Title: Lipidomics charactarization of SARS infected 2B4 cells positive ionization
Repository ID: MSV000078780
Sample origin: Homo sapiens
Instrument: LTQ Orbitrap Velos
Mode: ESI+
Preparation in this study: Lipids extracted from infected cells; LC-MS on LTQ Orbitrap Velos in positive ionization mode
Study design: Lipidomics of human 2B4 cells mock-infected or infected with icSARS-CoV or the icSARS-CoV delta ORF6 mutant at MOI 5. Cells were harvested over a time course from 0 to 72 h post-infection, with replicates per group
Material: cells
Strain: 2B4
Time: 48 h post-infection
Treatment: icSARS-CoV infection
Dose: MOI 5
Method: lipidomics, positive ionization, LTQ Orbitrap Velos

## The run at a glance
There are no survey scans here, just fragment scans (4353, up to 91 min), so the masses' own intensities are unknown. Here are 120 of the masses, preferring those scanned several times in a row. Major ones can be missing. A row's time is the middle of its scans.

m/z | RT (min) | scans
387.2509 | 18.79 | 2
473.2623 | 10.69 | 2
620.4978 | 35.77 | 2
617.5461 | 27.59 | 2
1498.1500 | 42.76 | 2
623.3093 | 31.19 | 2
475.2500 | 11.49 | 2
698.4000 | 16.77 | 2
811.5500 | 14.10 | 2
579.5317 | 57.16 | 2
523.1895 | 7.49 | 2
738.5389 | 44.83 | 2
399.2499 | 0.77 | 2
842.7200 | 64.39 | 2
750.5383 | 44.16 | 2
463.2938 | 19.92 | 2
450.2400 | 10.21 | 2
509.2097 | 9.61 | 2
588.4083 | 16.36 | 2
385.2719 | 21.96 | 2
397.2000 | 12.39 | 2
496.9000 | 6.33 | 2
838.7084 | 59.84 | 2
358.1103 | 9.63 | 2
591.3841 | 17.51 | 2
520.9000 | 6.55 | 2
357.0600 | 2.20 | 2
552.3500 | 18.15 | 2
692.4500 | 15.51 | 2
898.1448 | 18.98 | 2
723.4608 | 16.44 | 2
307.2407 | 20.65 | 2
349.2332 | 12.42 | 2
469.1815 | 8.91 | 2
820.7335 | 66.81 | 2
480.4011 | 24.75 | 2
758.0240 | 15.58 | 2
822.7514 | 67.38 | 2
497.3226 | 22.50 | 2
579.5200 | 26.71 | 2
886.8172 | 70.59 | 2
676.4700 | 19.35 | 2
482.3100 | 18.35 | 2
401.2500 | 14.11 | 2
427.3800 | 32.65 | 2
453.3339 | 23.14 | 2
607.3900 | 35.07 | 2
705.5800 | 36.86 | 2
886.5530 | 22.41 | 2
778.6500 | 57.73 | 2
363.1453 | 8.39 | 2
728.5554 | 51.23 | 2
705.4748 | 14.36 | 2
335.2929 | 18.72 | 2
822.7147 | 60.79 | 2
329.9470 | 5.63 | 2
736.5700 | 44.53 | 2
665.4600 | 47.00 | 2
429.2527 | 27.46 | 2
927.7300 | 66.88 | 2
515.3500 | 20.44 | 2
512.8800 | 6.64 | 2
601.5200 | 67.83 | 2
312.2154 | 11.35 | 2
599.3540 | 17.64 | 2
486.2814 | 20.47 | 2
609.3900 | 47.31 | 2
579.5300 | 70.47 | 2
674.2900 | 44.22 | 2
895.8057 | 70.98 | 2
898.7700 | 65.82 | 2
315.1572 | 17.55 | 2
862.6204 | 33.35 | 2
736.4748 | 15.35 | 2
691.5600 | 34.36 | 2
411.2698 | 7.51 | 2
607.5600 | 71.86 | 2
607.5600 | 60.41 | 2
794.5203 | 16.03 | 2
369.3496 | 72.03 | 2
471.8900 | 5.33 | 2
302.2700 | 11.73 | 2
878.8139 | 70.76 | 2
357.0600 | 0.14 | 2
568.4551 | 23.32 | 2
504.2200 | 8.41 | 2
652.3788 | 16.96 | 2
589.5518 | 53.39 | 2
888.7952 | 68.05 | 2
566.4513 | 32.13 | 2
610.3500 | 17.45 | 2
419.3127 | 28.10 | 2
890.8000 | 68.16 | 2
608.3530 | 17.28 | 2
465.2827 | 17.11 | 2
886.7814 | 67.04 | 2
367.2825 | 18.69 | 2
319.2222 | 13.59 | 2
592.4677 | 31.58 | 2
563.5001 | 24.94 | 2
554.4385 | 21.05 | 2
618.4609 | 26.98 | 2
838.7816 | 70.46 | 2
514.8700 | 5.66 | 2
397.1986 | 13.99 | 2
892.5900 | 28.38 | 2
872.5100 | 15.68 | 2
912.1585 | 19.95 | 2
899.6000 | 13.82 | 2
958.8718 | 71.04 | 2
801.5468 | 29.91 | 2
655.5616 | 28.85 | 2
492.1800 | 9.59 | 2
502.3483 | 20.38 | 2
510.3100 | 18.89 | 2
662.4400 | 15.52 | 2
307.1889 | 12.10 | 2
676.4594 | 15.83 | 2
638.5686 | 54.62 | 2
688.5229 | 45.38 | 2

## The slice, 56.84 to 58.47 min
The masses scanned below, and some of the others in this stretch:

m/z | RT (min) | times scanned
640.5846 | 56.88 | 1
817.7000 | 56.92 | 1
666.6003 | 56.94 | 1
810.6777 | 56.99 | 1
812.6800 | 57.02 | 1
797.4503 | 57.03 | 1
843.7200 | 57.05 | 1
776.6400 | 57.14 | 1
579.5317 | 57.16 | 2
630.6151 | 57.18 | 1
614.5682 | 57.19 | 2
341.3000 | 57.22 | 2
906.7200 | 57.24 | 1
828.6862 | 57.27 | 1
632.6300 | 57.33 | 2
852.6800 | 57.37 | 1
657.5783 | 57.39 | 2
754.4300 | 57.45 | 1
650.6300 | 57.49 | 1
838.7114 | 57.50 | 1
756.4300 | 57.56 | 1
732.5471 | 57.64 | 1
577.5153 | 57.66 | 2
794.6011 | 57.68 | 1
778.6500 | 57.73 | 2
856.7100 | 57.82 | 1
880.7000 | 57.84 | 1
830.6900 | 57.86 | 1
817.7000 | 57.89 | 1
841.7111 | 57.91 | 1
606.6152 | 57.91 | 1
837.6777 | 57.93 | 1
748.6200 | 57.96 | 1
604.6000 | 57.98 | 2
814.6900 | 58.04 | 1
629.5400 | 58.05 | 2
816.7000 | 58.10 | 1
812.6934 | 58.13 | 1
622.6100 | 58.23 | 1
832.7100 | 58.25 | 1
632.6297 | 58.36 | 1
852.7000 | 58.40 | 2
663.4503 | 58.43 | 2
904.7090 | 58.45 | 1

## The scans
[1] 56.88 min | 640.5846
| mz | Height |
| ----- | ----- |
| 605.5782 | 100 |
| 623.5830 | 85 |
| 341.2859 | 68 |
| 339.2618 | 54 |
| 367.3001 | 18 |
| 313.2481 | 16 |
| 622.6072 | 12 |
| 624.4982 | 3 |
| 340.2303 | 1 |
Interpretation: Best ion formula, uncertain: C39H78NO5+.

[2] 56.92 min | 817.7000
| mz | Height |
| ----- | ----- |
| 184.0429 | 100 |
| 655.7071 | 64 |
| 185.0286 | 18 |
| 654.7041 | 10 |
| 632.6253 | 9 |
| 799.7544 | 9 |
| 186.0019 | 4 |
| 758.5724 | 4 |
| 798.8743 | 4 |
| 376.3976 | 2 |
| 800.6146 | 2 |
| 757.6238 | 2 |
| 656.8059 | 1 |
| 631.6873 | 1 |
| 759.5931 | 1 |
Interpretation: A weak lead: SM 42:1;O2, C47H95N2O6P, [M+H]+. What was isolated is the M+2 isotope of that ion. Confidence 0.53.

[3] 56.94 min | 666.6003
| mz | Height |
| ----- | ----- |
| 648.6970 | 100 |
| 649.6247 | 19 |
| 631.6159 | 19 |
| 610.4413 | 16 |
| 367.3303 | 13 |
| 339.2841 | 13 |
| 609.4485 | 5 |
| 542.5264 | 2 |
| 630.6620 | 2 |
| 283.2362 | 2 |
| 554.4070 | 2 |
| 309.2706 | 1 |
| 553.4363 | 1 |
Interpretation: Reads as inorganic or metal-containing ion. Confidence 0.80.

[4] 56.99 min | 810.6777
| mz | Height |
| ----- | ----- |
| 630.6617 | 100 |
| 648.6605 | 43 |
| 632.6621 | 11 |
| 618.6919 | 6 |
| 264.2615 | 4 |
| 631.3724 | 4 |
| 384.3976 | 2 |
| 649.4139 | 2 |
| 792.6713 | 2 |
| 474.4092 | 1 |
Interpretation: Probably HexCer 42:2;O2, C48H91NO8, as [M+H]+. Confidence 0.71.
Assigned peaks:
- 648.6605 = C43H86NO2+ (C5H6O6 lost)

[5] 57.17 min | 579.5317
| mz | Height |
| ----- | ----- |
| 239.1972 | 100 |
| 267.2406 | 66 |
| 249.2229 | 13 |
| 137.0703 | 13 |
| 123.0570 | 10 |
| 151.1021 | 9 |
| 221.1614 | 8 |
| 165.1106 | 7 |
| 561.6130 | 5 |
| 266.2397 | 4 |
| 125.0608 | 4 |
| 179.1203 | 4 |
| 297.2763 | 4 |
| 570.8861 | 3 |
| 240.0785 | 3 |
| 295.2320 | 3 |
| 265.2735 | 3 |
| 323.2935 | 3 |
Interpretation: Ion formula C37H71O4+; adduct and structure open. A better scan would help confirm this.

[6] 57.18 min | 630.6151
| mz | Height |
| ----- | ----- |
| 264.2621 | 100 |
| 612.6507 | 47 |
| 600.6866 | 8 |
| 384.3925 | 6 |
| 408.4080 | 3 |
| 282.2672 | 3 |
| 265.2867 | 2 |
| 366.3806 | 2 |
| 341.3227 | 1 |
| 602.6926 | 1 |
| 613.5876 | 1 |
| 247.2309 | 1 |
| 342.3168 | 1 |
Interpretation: Best ion formula, uncertain: C42H80NO2+. This ion alone may not settle the call. Some main peaks are unassigned, so the spectrum may be mixed.

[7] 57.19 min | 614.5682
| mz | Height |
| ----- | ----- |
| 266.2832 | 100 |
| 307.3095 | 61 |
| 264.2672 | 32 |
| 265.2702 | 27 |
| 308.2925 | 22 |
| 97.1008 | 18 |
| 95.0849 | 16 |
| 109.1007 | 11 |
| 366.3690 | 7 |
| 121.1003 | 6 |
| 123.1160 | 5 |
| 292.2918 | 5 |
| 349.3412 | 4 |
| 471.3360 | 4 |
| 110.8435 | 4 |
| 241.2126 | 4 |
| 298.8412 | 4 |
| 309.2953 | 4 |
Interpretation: Best ion formula, uncertain: C37H76NO5+. A better scan would help confirm this. Confidence 0.72.
Assigned peaks:
- 95.0849 = C7H11+
- 97.1008 = C7H13+
- 109.1007 = C8H13+
- 121.1003 = C9H13+
- 123.1160 = C9H15+
- 264.2672 = C18H34N+
- 266.2832 = C18H36N+
- 308.2925 = C20H38NO+

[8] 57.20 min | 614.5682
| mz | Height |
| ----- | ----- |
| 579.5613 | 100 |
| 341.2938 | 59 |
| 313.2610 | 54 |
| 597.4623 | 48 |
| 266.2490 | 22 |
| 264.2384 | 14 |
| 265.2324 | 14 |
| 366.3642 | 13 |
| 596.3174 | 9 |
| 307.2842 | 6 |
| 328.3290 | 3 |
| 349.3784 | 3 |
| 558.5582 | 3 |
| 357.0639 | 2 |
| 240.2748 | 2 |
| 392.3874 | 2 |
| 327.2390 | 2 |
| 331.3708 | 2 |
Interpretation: Best ion formula, uncertain: C37H76NO5+.

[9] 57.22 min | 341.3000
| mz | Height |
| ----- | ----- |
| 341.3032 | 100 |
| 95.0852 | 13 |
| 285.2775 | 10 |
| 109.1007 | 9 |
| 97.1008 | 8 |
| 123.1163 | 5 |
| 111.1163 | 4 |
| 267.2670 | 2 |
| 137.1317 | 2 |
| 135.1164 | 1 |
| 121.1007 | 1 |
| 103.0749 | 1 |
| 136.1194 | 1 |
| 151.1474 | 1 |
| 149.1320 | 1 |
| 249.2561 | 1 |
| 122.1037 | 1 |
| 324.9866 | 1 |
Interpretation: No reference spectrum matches. No formula scored well. Low-mass fragments fit 137.1317 C10H17+, 135.1164 C10H15+, 123.1163 C9H15+, 121.1007 C9H13+, 111.1163 C8H15+, 109.1007 C8H13+, 103.0749 C5H11O2+, 97.1008 C7H13+, 95.0852 C7H11+.

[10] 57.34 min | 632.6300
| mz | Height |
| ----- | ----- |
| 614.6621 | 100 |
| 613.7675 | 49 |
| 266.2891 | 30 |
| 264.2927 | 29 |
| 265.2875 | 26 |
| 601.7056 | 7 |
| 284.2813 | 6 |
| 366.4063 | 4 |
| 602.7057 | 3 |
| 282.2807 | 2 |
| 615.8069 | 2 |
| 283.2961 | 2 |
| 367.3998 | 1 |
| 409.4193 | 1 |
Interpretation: Ion formula C42H82NO2+; adduct and structure open. A better scan would help confirm this. Some main peaks are unassigned, so the spectrum may be mixed.

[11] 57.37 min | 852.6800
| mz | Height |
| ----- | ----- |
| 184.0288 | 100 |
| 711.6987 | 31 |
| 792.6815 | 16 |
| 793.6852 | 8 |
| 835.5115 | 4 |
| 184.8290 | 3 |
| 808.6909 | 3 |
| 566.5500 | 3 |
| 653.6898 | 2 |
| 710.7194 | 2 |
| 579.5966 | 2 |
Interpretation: Best ion formula, uncertain: C50H95NO7P+. A better scan would help confirm this.

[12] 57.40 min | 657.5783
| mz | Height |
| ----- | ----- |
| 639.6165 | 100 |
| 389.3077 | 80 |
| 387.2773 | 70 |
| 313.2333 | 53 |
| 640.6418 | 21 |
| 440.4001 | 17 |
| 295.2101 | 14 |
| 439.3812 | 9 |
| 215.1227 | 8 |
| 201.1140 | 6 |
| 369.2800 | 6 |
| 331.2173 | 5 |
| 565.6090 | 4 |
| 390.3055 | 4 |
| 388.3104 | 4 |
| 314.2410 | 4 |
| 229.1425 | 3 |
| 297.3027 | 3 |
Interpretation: Ion formula C43H77O4+; adduct and structure open. A better scan would help confirm this. Some main peaks are unassigned, so the spectrum may be mixed.

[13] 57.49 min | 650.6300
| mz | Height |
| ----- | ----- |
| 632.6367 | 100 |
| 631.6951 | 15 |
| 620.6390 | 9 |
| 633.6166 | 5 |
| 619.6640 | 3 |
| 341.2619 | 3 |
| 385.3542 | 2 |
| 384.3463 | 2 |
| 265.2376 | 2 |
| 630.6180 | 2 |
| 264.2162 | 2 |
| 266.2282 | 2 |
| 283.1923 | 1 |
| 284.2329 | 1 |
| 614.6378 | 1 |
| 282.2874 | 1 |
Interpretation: Reads as inorganic or metal-containing ion. Confidence 0.80.

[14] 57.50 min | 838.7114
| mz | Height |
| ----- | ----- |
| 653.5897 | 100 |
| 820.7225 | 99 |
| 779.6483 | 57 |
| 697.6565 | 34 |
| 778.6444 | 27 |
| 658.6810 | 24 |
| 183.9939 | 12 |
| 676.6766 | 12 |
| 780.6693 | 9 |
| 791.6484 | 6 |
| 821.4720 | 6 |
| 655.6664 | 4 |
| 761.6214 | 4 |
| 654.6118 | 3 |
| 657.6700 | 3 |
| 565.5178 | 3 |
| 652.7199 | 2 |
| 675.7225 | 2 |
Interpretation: Best ion formula, uncertain: C50H96NO8+. A better scan would help confirm this. Some main peaks are unassigned, so the spectrum may be mixed.

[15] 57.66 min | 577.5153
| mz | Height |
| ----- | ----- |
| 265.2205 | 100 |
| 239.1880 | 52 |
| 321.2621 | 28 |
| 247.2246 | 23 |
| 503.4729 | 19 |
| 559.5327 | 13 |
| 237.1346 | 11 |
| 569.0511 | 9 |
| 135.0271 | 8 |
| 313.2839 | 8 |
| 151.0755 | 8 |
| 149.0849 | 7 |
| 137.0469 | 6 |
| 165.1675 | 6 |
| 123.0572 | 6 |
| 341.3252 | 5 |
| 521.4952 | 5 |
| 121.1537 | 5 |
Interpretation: Ion formula C37H69O4+; adduct and structure open. A better scan would help confirm this.

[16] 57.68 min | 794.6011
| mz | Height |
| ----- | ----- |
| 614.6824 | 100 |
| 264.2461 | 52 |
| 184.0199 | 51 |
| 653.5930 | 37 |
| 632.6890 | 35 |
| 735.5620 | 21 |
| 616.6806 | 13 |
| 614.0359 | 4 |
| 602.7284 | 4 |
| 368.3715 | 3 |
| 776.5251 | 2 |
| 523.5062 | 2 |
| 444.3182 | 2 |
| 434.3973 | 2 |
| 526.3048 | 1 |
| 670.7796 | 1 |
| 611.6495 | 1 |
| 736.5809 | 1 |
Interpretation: Best ion formula, uncertain: C46H85NO7P+. A better scan would help confirm this. Some main peaks are unassigned, so the spectrum may be mixed.

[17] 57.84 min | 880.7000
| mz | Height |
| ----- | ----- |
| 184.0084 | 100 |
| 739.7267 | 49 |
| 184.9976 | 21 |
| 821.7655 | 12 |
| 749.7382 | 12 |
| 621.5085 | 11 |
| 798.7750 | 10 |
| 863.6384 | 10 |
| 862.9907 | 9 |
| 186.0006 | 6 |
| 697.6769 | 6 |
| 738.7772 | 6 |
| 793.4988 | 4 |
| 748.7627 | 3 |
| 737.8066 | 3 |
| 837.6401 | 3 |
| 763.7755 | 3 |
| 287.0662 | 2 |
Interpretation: Best ion formula, uncertain: C52H97NO7P+. What was isolated is the M+2 isotope of that ion.

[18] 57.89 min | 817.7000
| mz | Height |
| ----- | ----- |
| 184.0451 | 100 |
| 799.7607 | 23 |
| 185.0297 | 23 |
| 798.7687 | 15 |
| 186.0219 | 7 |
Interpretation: Best ion formula, uncertain: C47H96N2O6P+. What was isolated is the M+2 isotope of that ion.

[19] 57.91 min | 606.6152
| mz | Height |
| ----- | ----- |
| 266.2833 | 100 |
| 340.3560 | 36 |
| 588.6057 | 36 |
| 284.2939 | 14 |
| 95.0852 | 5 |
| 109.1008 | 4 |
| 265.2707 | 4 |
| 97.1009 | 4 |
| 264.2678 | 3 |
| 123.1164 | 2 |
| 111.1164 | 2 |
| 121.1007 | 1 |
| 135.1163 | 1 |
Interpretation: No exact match. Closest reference: Cer 40:1;O2 ([M+H]+ 622.6133), shifted by -15.9949 (-O). (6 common, 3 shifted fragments) Formula C40H79NO2, [M+H]+. Most simply one oxygen fewer (a deoxy form), position undetermined. The formula is firmer than the structure.
Assigned peaks:
- 95.0852 = C7H11+
- 97.1009 = C7H13+
- 109.1008 = C8H13+
- 121.1007 = C9H13+
- 123.1164 = C9H15+
- 135.1163 = C10H15+
- 264.2678 = C18H34N+
- 266.2833 = C18H36N+
- 284.2939 = C18H38NO+
- 340.3560 = C22H46NO+
- 588.6057 = C40H78NO+ (H2O lost)

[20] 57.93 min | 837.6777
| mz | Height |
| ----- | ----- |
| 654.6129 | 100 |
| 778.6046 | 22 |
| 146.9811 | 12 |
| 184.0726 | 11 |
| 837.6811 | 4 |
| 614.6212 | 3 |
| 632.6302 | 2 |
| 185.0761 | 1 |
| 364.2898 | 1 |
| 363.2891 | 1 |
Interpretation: Probably SM 42:1;O2, C47H95N2O6P, as [M+Na]+. Confidence 0.81.
Assigned peaks:
- 146.9811 = C2H5NaO4P+
- 778.6046 = C44H86NNaO6P+ (C3H9N lost)
- 837.6811 = C47H95N2NaO6P+ precursor

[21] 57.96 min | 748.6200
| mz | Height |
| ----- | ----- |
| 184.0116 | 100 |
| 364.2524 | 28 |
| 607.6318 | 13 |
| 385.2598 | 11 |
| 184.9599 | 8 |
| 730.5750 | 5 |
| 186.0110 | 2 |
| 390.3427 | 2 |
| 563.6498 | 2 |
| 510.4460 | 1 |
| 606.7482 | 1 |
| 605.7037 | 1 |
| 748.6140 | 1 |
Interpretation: Best ion formula, uncertain: C42H87NO7P+. A better scan would help confirm this. Confidence 0.53.

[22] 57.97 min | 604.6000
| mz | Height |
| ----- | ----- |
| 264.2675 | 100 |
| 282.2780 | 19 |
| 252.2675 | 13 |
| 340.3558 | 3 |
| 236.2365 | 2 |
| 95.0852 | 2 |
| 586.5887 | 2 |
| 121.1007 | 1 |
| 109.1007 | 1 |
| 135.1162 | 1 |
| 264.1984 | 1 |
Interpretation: Level 3: Cer 18:1;O2/22:0 | C40H79NO3 | [M+H-H2O]+.
Assigned peaks:
- 252.2675 = C17H34N+
- 264.2675 = C18H34N+
- 282.2780 = C18H36NO+

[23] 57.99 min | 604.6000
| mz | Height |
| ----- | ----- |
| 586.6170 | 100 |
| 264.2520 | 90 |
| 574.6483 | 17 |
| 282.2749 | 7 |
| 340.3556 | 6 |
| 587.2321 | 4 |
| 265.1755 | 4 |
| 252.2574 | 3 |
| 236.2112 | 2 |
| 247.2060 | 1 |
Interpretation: Best ion formula, uncertain: C40H78NO2+. A better scan would help confirm this. Some main peaks are unassigned, so the spectrum may be mixed.

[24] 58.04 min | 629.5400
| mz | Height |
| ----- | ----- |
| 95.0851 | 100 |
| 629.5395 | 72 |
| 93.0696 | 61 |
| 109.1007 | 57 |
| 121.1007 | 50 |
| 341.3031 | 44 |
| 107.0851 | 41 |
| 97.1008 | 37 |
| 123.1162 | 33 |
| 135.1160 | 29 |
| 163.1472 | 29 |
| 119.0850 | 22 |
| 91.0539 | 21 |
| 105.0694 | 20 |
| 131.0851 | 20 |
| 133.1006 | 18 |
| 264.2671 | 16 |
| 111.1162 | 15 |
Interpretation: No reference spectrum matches. Ranked ion formulas (unconfirmed): C36H73N2O6+ 0.22. Low-mass fragments fit 163.1472 C12H19+, 135.1160 C10H15+, 133.1006 C10H13+, 131.0851 C10H11+, 123.1162 C9H15+, 121.1007 C9H13+, 119.0850 C9H11+, 111.1162 C8H15+, 109.1007 C8H13+, 107.0851 C8H11+, 105.0694 C8H9+, 97.1008 C7H13+, 95.0851 C7H11+, 93.0696 C7H9+, 91.0539 C7H7+.

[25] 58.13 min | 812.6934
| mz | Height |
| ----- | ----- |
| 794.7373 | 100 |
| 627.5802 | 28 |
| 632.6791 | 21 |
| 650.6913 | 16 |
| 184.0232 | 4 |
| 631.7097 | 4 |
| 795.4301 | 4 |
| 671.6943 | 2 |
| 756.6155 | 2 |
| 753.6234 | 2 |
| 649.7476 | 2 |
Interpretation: Ion formula C48H94NO8+; adduct and structure open. A better scan would help confirm this. Some main peaks are unassigned, so the spectrum may be mixed.

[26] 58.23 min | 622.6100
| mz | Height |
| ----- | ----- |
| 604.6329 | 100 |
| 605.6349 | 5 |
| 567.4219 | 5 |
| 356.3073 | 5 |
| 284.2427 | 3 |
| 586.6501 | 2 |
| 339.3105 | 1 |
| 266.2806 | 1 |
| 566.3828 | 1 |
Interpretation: Ion formula C40H80NO3+; adduct and structure open. A better scan would help confirm this. Some main peaks are unassigned, so the spectrum may be mixed.

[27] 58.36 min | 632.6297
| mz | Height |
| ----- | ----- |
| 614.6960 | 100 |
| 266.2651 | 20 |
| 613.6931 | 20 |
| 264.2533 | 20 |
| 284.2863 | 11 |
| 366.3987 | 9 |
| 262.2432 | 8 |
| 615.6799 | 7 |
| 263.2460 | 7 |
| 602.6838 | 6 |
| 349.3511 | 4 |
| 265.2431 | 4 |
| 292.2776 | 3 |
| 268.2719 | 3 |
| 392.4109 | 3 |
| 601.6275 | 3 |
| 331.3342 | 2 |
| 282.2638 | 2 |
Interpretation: Ion formula C42H82NO2+; adduct and structure open. A better scan would help confirm this.

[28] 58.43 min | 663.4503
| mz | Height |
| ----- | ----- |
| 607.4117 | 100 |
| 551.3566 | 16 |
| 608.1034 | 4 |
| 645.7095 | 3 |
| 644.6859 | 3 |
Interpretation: Ion formula C42H64O4P+; adduct and structure open. A better scan would help confirm this.

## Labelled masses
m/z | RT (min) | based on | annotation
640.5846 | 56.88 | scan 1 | tentatively C39H78NO5+
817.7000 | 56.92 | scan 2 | perhaps an isotope peak of C47H96N2O6P+
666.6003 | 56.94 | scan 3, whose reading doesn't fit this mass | unassigned
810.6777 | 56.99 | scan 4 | likely HexCer 42:2;O2, C48H91NO8 [M+H]+
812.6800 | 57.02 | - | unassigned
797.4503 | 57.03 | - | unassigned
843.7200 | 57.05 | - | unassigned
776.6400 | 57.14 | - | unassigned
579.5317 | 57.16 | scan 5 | probably C37H71O4+
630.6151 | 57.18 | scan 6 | tentatively C42H80NO2+ (the spectrum may be mixed)
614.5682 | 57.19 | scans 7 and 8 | tentatively C37H76NO5+
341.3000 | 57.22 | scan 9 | unassigned
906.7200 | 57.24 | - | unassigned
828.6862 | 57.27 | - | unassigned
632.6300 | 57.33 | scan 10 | probably C42H82NO2+ (the spectrum may be mixed)
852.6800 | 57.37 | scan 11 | tentatively C50H95NO7P+
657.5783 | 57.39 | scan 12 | probably C43H77O4+ (the spectrum may be mixed)
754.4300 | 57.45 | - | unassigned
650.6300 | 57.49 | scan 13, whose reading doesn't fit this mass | unassigned
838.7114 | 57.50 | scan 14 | tentatively C50H96NO8+ (the spectrum may be mixed)
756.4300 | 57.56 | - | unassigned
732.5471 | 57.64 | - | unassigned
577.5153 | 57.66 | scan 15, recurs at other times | probably C37H69O4+ (perhaps background, or a peak's tail)
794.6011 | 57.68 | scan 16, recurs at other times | tentatively C46H85NO7P+ (the spectrum may be mixed) (perhaps background, or a peak's tail)
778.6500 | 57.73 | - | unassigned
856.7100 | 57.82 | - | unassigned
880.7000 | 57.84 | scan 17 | perhaps an isotope peak of C52H97NO7P+
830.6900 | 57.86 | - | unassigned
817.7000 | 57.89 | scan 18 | perhaps an isotope peak of C47H96N2O6P+
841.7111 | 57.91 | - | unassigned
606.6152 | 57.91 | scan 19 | probably C40H79NO2 [M+H]+
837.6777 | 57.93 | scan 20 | likely SM 42:1;O2, C47H95N2O6P [M+Na]+
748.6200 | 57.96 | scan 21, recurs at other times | tentatively C42H87NO7P+ (perhaps background, or a peak's tail)
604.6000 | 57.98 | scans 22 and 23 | Cer 18:1;O2/22:0, C40H79NO3 [M+H-H2O]+
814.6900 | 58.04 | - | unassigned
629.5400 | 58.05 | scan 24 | unassigned
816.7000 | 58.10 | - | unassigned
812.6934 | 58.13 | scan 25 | probably C48H94NO8+ (the spectrum may be mixed)
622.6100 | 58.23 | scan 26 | probably C40H80NO3+ (the spectrum may be mixed)
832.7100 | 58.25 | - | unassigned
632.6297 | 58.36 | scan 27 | probably C42H82NO2+
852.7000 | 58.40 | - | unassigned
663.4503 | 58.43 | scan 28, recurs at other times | probably C42H64O4P+ (perhaps background, or a peak's tail)
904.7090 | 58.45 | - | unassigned